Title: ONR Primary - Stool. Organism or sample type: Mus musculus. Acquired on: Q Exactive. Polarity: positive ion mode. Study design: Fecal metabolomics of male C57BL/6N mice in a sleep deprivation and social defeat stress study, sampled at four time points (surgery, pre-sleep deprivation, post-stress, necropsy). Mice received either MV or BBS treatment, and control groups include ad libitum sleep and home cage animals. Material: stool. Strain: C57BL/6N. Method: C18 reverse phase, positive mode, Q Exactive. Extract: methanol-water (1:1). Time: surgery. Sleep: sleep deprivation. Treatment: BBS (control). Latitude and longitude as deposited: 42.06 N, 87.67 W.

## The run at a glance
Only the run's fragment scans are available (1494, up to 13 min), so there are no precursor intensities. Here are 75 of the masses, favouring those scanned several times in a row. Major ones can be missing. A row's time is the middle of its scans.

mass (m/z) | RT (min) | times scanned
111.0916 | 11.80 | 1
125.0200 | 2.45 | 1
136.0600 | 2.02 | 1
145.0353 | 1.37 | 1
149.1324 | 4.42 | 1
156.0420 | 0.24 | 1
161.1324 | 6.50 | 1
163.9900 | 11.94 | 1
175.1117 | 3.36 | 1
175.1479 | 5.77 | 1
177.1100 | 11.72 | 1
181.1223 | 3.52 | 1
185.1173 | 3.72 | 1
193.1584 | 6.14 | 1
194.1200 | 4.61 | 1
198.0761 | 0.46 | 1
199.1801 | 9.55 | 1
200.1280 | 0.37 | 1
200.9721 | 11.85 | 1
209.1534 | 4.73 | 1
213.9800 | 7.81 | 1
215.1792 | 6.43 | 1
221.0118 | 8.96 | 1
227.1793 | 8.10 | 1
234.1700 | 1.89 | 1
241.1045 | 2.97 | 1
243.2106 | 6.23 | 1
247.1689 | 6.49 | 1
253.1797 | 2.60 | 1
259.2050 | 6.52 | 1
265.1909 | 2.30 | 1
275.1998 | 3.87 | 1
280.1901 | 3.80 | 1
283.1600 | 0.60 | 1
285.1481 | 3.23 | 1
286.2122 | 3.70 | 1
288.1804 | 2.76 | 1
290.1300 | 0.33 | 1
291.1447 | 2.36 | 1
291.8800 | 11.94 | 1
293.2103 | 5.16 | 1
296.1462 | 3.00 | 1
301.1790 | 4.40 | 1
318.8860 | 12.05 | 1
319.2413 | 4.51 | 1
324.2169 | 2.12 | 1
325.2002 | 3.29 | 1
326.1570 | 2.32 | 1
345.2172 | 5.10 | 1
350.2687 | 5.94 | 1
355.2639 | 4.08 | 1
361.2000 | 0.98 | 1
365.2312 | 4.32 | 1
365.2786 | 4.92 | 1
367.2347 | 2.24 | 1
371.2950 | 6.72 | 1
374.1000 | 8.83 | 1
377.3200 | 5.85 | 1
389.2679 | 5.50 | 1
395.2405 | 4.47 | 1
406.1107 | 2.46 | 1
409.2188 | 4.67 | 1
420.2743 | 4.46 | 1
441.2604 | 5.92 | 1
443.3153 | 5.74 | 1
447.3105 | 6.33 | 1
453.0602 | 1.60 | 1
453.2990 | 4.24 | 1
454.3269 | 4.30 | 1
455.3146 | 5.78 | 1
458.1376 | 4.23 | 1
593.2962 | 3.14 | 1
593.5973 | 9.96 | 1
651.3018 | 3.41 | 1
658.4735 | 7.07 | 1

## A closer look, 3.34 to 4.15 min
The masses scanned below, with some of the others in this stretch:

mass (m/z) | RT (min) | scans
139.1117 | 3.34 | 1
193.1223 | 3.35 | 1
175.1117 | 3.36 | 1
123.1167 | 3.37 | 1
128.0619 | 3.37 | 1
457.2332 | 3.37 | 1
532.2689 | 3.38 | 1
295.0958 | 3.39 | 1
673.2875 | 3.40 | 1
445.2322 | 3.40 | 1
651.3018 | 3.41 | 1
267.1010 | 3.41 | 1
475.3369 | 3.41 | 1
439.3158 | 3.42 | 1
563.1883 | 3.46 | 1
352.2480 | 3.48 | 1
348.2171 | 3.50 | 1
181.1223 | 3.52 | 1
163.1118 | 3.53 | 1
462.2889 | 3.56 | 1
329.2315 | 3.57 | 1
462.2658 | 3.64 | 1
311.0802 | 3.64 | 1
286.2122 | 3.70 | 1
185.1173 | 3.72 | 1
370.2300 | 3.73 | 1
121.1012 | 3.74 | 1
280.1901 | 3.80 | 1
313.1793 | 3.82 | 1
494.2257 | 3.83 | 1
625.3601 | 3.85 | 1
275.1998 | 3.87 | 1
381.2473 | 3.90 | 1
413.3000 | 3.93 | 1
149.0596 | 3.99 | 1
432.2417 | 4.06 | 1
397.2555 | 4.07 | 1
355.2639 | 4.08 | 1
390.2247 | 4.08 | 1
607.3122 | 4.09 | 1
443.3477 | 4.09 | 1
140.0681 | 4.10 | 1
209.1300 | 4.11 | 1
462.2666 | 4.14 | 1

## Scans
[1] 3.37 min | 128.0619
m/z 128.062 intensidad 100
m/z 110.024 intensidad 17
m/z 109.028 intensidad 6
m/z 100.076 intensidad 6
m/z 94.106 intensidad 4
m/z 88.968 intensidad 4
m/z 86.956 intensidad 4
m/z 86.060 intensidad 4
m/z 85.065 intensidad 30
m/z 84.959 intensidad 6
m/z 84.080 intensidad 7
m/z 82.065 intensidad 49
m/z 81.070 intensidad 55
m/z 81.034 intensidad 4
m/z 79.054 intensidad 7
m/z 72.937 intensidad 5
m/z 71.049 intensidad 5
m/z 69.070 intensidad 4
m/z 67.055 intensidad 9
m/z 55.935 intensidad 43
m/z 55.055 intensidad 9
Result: Low-mass fragments fit 67.055 C5H7+. No confident formula. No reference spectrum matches.

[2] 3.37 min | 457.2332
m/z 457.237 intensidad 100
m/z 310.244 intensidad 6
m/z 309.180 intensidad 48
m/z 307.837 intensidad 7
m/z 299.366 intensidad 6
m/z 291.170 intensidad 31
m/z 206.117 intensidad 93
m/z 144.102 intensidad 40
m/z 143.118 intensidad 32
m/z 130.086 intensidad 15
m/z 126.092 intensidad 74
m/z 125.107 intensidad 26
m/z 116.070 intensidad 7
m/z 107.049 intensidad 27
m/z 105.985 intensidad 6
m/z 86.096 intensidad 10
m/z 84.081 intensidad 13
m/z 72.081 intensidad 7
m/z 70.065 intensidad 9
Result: Tentative formulas, best first: C25H33N2O6+ 0.73. Under C25H33N2O6+: assigned product ions: 309.180 C16H25N2O4+, 291.170 C16H23N2O3+, 206.117 C12H16NO2+, 144.102 C7H14NO2+, 143.118 C7H15N2O+, 130.086 C6H12NO2+, 126.092 C7H12NO+, 125.107 C7H13N2+, 116.070 C5H10NO2+, 107.049 C7H7O+, 86.096 C5H12N+, 84.081 C5H10N+, 72.081 C4H10N+, 70.065 C4H8N+. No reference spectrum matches.

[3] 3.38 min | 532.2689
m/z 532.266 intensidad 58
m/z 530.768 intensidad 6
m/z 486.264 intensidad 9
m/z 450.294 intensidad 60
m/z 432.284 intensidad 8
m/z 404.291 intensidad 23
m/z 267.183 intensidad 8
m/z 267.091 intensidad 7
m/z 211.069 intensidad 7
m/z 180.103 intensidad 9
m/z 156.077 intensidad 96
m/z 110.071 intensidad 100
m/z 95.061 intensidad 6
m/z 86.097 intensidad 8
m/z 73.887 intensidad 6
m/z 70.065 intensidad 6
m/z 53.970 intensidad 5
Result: Low-mass fragments fit 156.077 C6H10N3O2+, 110.071 C5H8N3+, 95.061 C5H7N2+, 86.097 C5H12N+, 70.065 C4H8N+. Possible markers: 110.071 (histidine immonium). Tentative formulas, best first: C24H42N3O8S+ 0.26. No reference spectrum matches.

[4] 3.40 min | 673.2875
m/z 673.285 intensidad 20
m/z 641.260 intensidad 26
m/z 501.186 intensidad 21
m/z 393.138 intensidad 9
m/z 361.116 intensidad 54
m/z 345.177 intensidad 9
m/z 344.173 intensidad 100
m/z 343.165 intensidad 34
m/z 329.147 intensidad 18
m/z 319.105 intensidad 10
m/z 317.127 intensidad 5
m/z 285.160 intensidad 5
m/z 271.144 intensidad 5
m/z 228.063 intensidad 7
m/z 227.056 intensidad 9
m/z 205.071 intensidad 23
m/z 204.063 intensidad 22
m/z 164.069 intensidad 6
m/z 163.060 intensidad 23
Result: Tentative composition C34H42N4NaO9+. This scan alone may not settle the call. Estimated probability 0.72.
Peak assignments: 673.285 C34H42N4NaO9+ (precursor); 641.260 C33H38N4NaO8+ loss of CH4O; 393.138 C15H22N4NaO7+; 361.116 C19H18N2NaO4+; 344.173 C20H23N3NaO+; 343.165 C19H23N2O4+; 317.127 C18H18N2NaO2+; 271.144 C16H19N2O2+; 228.063 C11H11NNaO3+; 204.063 C9H11NNaO3+; 164.069 C7H11NNaO2+; 163.060 C6H11O5+

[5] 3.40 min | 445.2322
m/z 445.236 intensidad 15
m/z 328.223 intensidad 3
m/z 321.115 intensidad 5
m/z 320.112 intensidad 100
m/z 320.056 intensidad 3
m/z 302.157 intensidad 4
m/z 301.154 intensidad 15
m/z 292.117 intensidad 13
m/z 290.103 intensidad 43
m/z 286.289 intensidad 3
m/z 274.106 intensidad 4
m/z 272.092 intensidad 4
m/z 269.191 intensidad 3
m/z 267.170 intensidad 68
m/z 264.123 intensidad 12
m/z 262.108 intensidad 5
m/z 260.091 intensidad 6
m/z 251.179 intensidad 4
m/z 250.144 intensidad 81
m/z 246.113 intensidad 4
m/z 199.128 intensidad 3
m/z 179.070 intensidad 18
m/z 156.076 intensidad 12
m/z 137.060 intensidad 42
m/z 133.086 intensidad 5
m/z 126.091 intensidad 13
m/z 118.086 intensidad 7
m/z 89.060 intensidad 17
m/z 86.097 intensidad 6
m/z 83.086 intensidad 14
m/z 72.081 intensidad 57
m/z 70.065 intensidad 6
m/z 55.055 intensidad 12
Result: Likely formula C24H32N2O6 ([M+H]+, ion C24H33N2O6+). Estimated probability 0.86.
Possible structures for C24H32N2O6 [M+H]+ (probability): 0.48 JBIR-94, COc1cc(CCC(=O)NCCCCNC(=O)CCc2ccc(O)c(OC)c2)ccc1O; 0.52 none of these
Peak assignments: 445.236 C24H33N2O6+ (precursor); 320.112 C16H18NO6+ loss of C8H15N; 301.154 C17H21N2O3+ loss of C7H12O3; 292.117 C15H18NO5+ loss of C9H15NO; 290.103 C15H16NO5+ loss of C9H17NO; 267.170 C14H23N2O3+ loss of C10H10O3; 264.123 C14H18NO4+ loss of C10H15NO2; 262.108 C14H16NO4+ loss of C10H17NO2; 260.091 C14H14NO4+ loss of C10H19NO2; 250.144 C14H20NO3+ loss of C10H13NO3; 179.070 C10H11O3+; 137.060 C8H9O2+; 126.091 C7H12NO+; 118.086 C5H12NO2+; 86.097 C5H12N+; 83.086 C6H11+; 72.081 C4H10N+; 70.065 C4H8N+; 55.055 C4H7+

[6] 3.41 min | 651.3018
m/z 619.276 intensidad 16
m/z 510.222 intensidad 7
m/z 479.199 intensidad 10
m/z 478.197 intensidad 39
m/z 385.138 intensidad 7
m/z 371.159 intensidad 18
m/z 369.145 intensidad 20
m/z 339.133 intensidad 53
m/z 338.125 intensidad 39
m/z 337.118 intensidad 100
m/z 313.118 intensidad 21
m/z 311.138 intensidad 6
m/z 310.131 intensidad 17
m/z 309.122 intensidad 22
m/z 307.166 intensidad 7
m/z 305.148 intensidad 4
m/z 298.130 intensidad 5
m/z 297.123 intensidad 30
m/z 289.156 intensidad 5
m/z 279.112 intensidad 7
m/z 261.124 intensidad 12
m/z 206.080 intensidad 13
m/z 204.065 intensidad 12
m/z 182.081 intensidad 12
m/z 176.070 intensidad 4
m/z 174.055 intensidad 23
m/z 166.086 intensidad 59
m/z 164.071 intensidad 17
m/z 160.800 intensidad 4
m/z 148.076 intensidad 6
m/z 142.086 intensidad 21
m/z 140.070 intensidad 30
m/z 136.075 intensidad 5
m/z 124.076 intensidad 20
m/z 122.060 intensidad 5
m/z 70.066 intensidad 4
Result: Likely formula C34H42N4O9 ([M+H]+, ion C34H43N4O9+). Estimated probability 0.88.
Peak assignments: 619.276 C33H39N4O8+ loss of CH4O; 510.222 C27H32N3O7+ loss of C7H11NO2; 478.197 C26H28N3O6+ loss of C8H15NO3; 385.138 C20H21N2O6+; 371.159 C20H23N2O5+; 369.145 C20H21N2O5+; 339.133 C19H19N2O4+; 338.125 C19H18N2O4+•; 337.118 C19H17N2O4+; 313.118 C17H17N2O4+; 311.138 C18H19N2O3+; 310.131 C18H18N2O3+•; 309.122 C18H17N2O3+; 307.166 C16H23N2O4+; 297.123 C17H17N2O3+; 289.156 C16H21N2O3+; 279.112 C17H15N2O2+; 261.124 C14H17N2O3+; 206.080 C11H12NO3+; 204.065 C11H10NO3+; 182.081 C9H12NO3+; 174.055 C10H8NO2+; 166.086 C9H12NO2+; 164.071 C9H10NO2+; 148.076 C9H10NO+; 142.086 C7H12NO2+; 140.070 C7H10NO2+; 136.075 C8H10NO+; 124.076 C7H10NO+; 122.060 C7H8NO+; 70.066 C4H8N+

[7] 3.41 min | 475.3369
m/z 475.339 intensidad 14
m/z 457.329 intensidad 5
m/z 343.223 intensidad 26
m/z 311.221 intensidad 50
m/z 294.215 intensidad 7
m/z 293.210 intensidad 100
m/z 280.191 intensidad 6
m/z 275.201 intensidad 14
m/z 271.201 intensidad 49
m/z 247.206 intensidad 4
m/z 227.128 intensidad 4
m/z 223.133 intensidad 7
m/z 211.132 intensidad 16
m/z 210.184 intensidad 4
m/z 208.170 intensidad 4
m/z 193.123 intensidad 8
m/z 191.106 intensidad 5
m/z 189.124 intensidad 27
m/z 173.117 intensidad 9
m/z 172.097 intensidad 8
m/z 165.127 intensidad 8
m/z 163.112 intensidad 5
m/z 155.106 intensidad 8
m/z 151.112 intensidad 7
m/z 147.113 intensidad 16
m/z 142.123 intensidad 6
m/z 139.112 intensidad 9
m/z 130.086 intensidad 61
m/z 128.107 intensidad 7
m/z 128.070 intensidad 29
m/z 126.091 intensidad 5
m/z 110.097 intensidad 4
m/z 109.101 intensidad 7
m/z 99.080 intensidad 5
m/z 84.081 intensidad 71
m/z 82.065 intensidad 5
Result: Tentative composition C24H47N2O7+. Estimated probability 0.59.
Peak assignments: 475.339 C24H47N2O7+ (precursor); 457.329 C24H45N2O6+ loss of H2O; 343.223 C17H31N2O5+ loss of C7H16O2; 311.221 C18H31O4+ loss of C6H16N2O3; 271.201 C14H27N2O3+; 247.206 C17H27O+; 227.128 C12H19O4+; 223.133 C13H19O3+; 211.132 C12H19O3+; 208.170 C13H22NO+; 193.123 C12H17O2+; 191.106 C12H15O2+; 189.124 C8H17N2O3+; 173.117 C9H17O3+; 172.097 C8H14NO3+; 165.127 C11H17O+; 163.112 C11H15O+; 155.106 C9H15O2+; 151.112 C10H15O+; 147.113 C6H15N2O2+; 142.123 C8H16NO+; 139.112 C9H15O+; 130.086 C6H12NO2+; 128.107 C7H14NO+; 128.070 C6H10NO2+; 126.091 C7H12NO+; 110.097 C7H12N+; 109.101 C8H13+; 99.080 C6H11O+; 84.081 C5H10N+; 82.065 C5H8N+

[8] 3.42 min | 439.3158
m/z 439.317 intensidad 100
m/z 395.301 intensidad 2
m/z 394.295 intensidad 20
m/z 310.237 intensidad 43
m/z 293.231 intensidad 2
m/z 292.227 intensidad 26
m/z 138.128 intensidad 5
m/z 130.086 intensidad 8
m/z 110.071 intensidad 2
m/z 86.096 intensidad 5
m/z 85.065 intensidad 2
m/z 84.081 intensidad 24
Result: Tentative composition C24H43N2O5+. This scan alone may not settle the call. Estimated probability 0.73.
Peak assignments: 439.317 C24H43N2O5+ (precursor); 394.295 C23H40NO4+ loss of CH3NO; 310.237 C18H32NO3+ loss of C6H11NO2; 292.227 C18H30NO2+ loss of C6H13NO3; 138.128 C9H16N+; 130.086 C6H12NO2+; 86.096 C5H12N+; 85.065 C5H9O+; 84.081 C5H10N+

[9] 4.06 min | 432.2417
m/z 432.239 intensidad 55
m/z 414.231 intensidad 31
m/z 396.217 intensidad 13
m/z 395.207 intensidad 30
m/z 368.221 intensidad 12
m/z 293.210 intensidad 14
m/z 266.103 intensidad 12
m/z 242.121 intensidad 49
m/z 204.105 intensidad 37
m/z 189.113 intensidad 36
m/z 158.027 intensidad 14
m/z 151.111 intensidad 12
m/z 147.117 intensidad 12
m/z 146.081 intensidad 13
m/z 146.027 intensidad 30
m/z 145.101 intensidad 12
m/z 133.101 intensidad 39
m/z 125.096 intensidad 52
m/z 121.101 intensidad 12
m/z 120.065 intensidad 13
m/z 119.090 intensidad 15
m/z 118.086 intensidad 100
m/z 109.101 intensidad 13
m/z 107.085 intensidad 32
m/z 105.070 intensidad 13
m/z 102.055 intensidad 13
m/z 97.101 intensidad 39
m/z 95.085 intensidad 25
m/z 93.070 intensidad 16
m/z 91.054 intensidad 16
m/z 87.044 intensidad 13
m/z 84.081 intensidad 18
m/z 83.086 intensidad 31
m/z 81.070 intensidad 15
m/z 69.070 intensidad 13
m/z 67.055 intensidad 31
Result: Tentative composition C21H38NO6S+. This scan alone may not settle the call. Estimated probability 0.62.
Peak assignments: 432.239 C21H38NO6S+ (precursor); 414.231 C21H36NO5S+ loss of H2O; 368.221 C20H32O6+•; 242.121 C12H20NO2S+ loss of C9H18O4; 204.105 C9H18NO2S+; 189.113 C9H17O4+; 158.027 C6H8NO2S+; 151.111 C10H15O+; 147.117 C11H15+; 146.081 C6H12NO3+; 146.027 C5H8NO2S+; 145.101 C11H13+; 133.101 C10H13+; 125.096 C8H13O+; 121.101 C9H13+; 120.065 C4H10NO3+; 118.086 C5H12NO2+; 109.101 C8H13+; 107.085 C8H11+; 105.070 C8H9+; 102.055 C4H8NO2+; 97.101 C7H13+; 95.085 C7H11+; 93.070 C7H9+; 91.054 C7H7+; 87.044 C4H7O2+; 84.081 C5H10N+; 83.086 C6H11+; 81.070 C6H9+; 69.070 C5H9+; 67.055 C5H7+

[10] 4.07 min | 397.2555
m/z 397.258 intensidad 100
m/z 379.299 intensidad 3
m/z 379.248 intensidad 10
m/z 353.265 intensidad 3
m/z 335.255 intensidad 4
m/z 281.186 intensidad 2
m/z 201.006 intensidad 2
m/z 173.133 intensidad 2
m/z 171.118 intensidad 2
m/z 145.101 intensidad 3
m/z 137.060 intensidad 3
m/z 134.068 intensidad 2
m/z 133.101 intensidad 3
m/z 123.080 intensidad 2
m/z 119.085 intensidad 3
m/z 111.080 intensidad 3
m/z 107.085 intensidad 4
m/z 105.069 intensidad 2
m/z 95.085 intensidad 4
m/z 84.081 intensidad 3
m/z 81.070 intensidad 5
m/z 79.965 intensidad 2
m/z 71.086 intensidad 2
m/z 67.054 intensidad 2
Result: Precursor loses CO2 to 353.265. Low-mass fragments fit 173.133 C13H17+, 145.101 C11H13+, 137.060 C8H9O2+, 133.101 C10H13+, 119.085 C9H11+, 111.080 C7H11O+, 107.085 C8H11+, 105.069 C8H9+, 95.085 C7H11+, 84.081 C5H10N+, 81.070 C6H9+, 71.086 C5H11+, 67.054 C5H7+. Possible markers: 84.081 (lysine or pipecolate immonium). No confident formula. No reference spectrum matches.

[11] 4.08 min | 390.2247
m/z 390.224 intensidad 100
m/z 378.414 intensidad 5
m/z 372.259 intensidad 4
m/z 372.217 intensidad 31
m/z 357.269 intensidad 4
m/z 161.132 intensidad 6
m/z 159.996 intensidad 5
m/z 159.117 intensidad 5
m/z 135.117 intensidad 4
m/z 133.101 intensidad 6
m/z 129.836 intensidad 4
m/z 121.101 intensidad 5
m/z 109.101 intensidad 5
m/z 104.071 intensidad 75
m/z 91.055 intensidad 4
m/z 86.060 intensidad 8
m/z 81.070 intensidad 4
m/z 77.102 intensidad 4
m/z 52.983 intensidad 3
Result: Tentative composition C20H33NNaO5+. Estimated probability 0.64.
Peak assignments: 390.224 C20H33NNaO5+ (precursor); 161.132 C12H17+; 159.117 C12H15+; 135.117 C10H15+; 133.101 C10H13+; 121.101 C9H13+; 109.101 C8H13+; 104.071 C4H10NO2+; 91.055 C7H7+; 86.060 C4H8NO+; 81.070 C6H9+

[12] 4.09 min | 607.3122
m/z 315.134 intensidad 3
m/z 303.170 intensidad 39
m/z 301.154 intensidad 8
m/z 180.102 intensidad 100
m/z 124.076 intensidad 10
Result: Tentative composition C33H43N4O7+. Estimated probability 0.89.
Peak assignments: 303.170 C17H23N2O3+; 301.154 C17H21N2O3+; 180.102 C10H14NO2+; 124.076 C7H10NO+

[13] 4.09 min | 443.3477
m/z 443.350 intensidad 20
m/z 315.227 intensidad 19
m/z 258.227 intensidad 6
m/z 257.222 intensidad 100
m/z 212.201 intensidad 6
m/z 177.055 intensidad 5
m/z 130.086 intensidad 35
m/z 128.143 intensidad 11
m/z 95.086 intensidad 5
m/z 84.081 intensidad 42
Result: Likely formula C24H46N2O5 ([M+H]+, ion C24H47N2O5+). This scan alone may not settle the call. Estimated probability 0.71.
Peak assignments: 443.350 C24H47N2O5+ (precursor); 315.227 C16H31N2O4+ loss of C8H16O; 257.222 C14H29N2O2+ loss of C10H18O3; 212.201 C13H26NO+; 177.055 C10H9O3+; 130.086 C6H12NO2+; 128.143 C8H18N+; 95.086 C7H11+; 84.081 C5H10N+

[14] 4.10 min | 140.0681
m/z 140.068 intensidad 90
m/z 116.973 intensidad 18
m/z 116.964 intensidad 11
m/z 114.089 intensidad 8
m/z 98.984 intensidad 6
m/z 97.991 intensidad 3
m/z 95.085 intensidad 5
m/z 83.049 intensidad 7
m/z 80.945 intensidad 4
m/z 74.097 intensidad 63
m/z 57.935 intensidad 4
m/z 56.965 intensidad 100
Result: No confident formula. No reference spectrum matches.

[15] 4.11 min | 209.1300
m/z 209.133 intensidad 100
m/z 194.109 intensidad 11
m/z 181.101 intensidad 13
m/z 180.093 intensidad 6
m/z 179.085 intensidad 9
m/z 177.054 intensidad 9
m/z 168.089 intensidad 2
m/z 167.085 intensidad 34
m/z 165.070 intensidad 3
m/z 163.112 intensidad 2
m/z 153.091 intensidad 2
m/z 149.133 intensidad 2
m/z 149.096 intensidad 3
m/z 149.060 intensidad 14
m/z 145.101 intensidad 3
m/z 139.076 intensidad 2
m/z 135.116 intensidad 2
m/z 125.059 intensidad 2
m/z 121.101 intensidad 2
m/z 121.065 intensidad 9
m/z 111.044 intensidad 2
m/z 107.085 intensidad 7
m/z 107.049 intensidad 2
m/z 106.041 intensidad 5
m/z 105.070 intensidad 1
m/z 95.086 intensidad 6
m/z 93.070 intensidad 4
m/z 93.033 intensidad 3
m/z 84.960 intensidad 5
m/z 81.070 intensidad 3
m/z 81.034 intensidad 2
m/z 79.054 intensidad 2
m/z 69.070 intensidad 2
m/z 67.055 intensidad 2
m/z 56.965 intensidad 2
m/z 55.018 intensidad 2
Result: Tentative composition C16H17+. Estimated probability 0.90.
Peak assignments: 209.133 C16H17+ (precursor); 194.109 C15H14+•; 181.101 C14H13+ loss of C2H4; 180.093 C14H12+•; 179.085 C14H11+ loss of C2H6; 167.085 C13H11+ loss of C3H6; 165.070 C13H9+ loss of C3H8; 145.101 C11H13+ loss of C5H4; 121.101 C9H13+ loss of C7H4; 107.085 C8H11+ loss of C8H6; 105.070 C8H9+ loss of C8H8; 95.086 C7H11+ loss of C9H6; 93.070 C7H9+ loss of C9H8; 81.070 C6H9+ loss of C10H8; 79.054 C6H7+ loss of C10H10; 69.070 C5H9+ loss of C11H8; 67.055 C5H7+ loss of C11H10

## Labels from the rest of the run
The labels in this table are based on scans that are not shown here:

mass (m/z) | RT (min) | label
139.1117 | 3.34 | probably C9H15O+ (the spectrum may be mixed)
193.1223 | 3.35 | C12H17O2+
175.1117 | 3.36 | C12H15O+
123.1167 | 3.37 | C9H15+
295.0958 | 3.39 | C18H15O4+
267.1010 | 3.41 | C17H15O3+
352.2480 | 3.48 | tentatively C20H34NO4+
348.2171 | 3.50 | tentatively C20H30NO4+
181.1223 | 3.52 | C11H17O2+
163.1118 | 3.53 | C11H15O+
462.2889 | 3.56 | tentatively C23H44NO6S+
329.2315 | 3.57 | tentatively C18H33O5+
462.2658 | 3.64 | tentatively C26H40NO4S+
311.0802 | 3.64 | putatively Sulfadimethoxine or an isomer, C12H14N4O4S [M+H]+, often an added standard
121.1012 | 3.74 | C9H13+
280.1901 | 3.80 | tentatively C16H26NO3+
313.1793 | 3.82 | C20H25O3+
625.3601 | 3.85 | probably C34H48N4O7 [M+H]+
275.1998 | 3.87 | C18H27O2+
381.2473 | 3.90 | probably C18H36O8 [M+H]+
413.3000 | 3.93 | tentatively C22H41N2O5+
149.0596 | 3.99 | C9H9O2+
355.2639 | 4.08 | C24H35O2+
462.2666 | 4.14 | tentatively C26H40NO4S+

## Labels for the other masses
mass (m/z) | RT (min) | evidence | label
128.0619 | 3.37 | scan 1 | no label
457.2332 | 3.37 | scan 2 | no label
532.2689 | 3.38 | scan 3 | no label
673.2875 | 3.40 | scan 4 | tentatively C34H42N4NaO9+
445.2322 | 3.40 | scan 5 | probably C24H32N2O6 [M+H]+
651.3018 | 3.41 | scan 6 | probably C34H42N4O9 [M+H]+
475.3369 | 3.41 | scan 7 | tentatively C24H47N2O7+
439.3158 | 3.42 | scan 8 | tentatively C24H43N2O5+
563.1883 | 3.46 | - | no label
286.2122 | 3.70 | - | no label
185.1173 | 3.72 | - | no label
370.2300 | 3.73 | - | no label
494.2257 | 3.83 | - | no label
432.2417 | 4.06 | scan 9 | tentatively C21H38NO6S+
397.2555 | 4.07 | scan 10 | no label
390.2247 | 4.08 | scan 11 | tentatively C20H33NNaO5+
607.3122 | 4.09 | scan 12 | tentatively C33H43N4O7+
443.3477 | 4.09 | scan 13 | probably C24H46N2O5 [M+H]+
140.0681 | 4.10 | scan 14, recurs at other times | no label (perhaps background, or a peak's tail)
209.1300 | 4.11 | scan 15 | tentatively C16H17+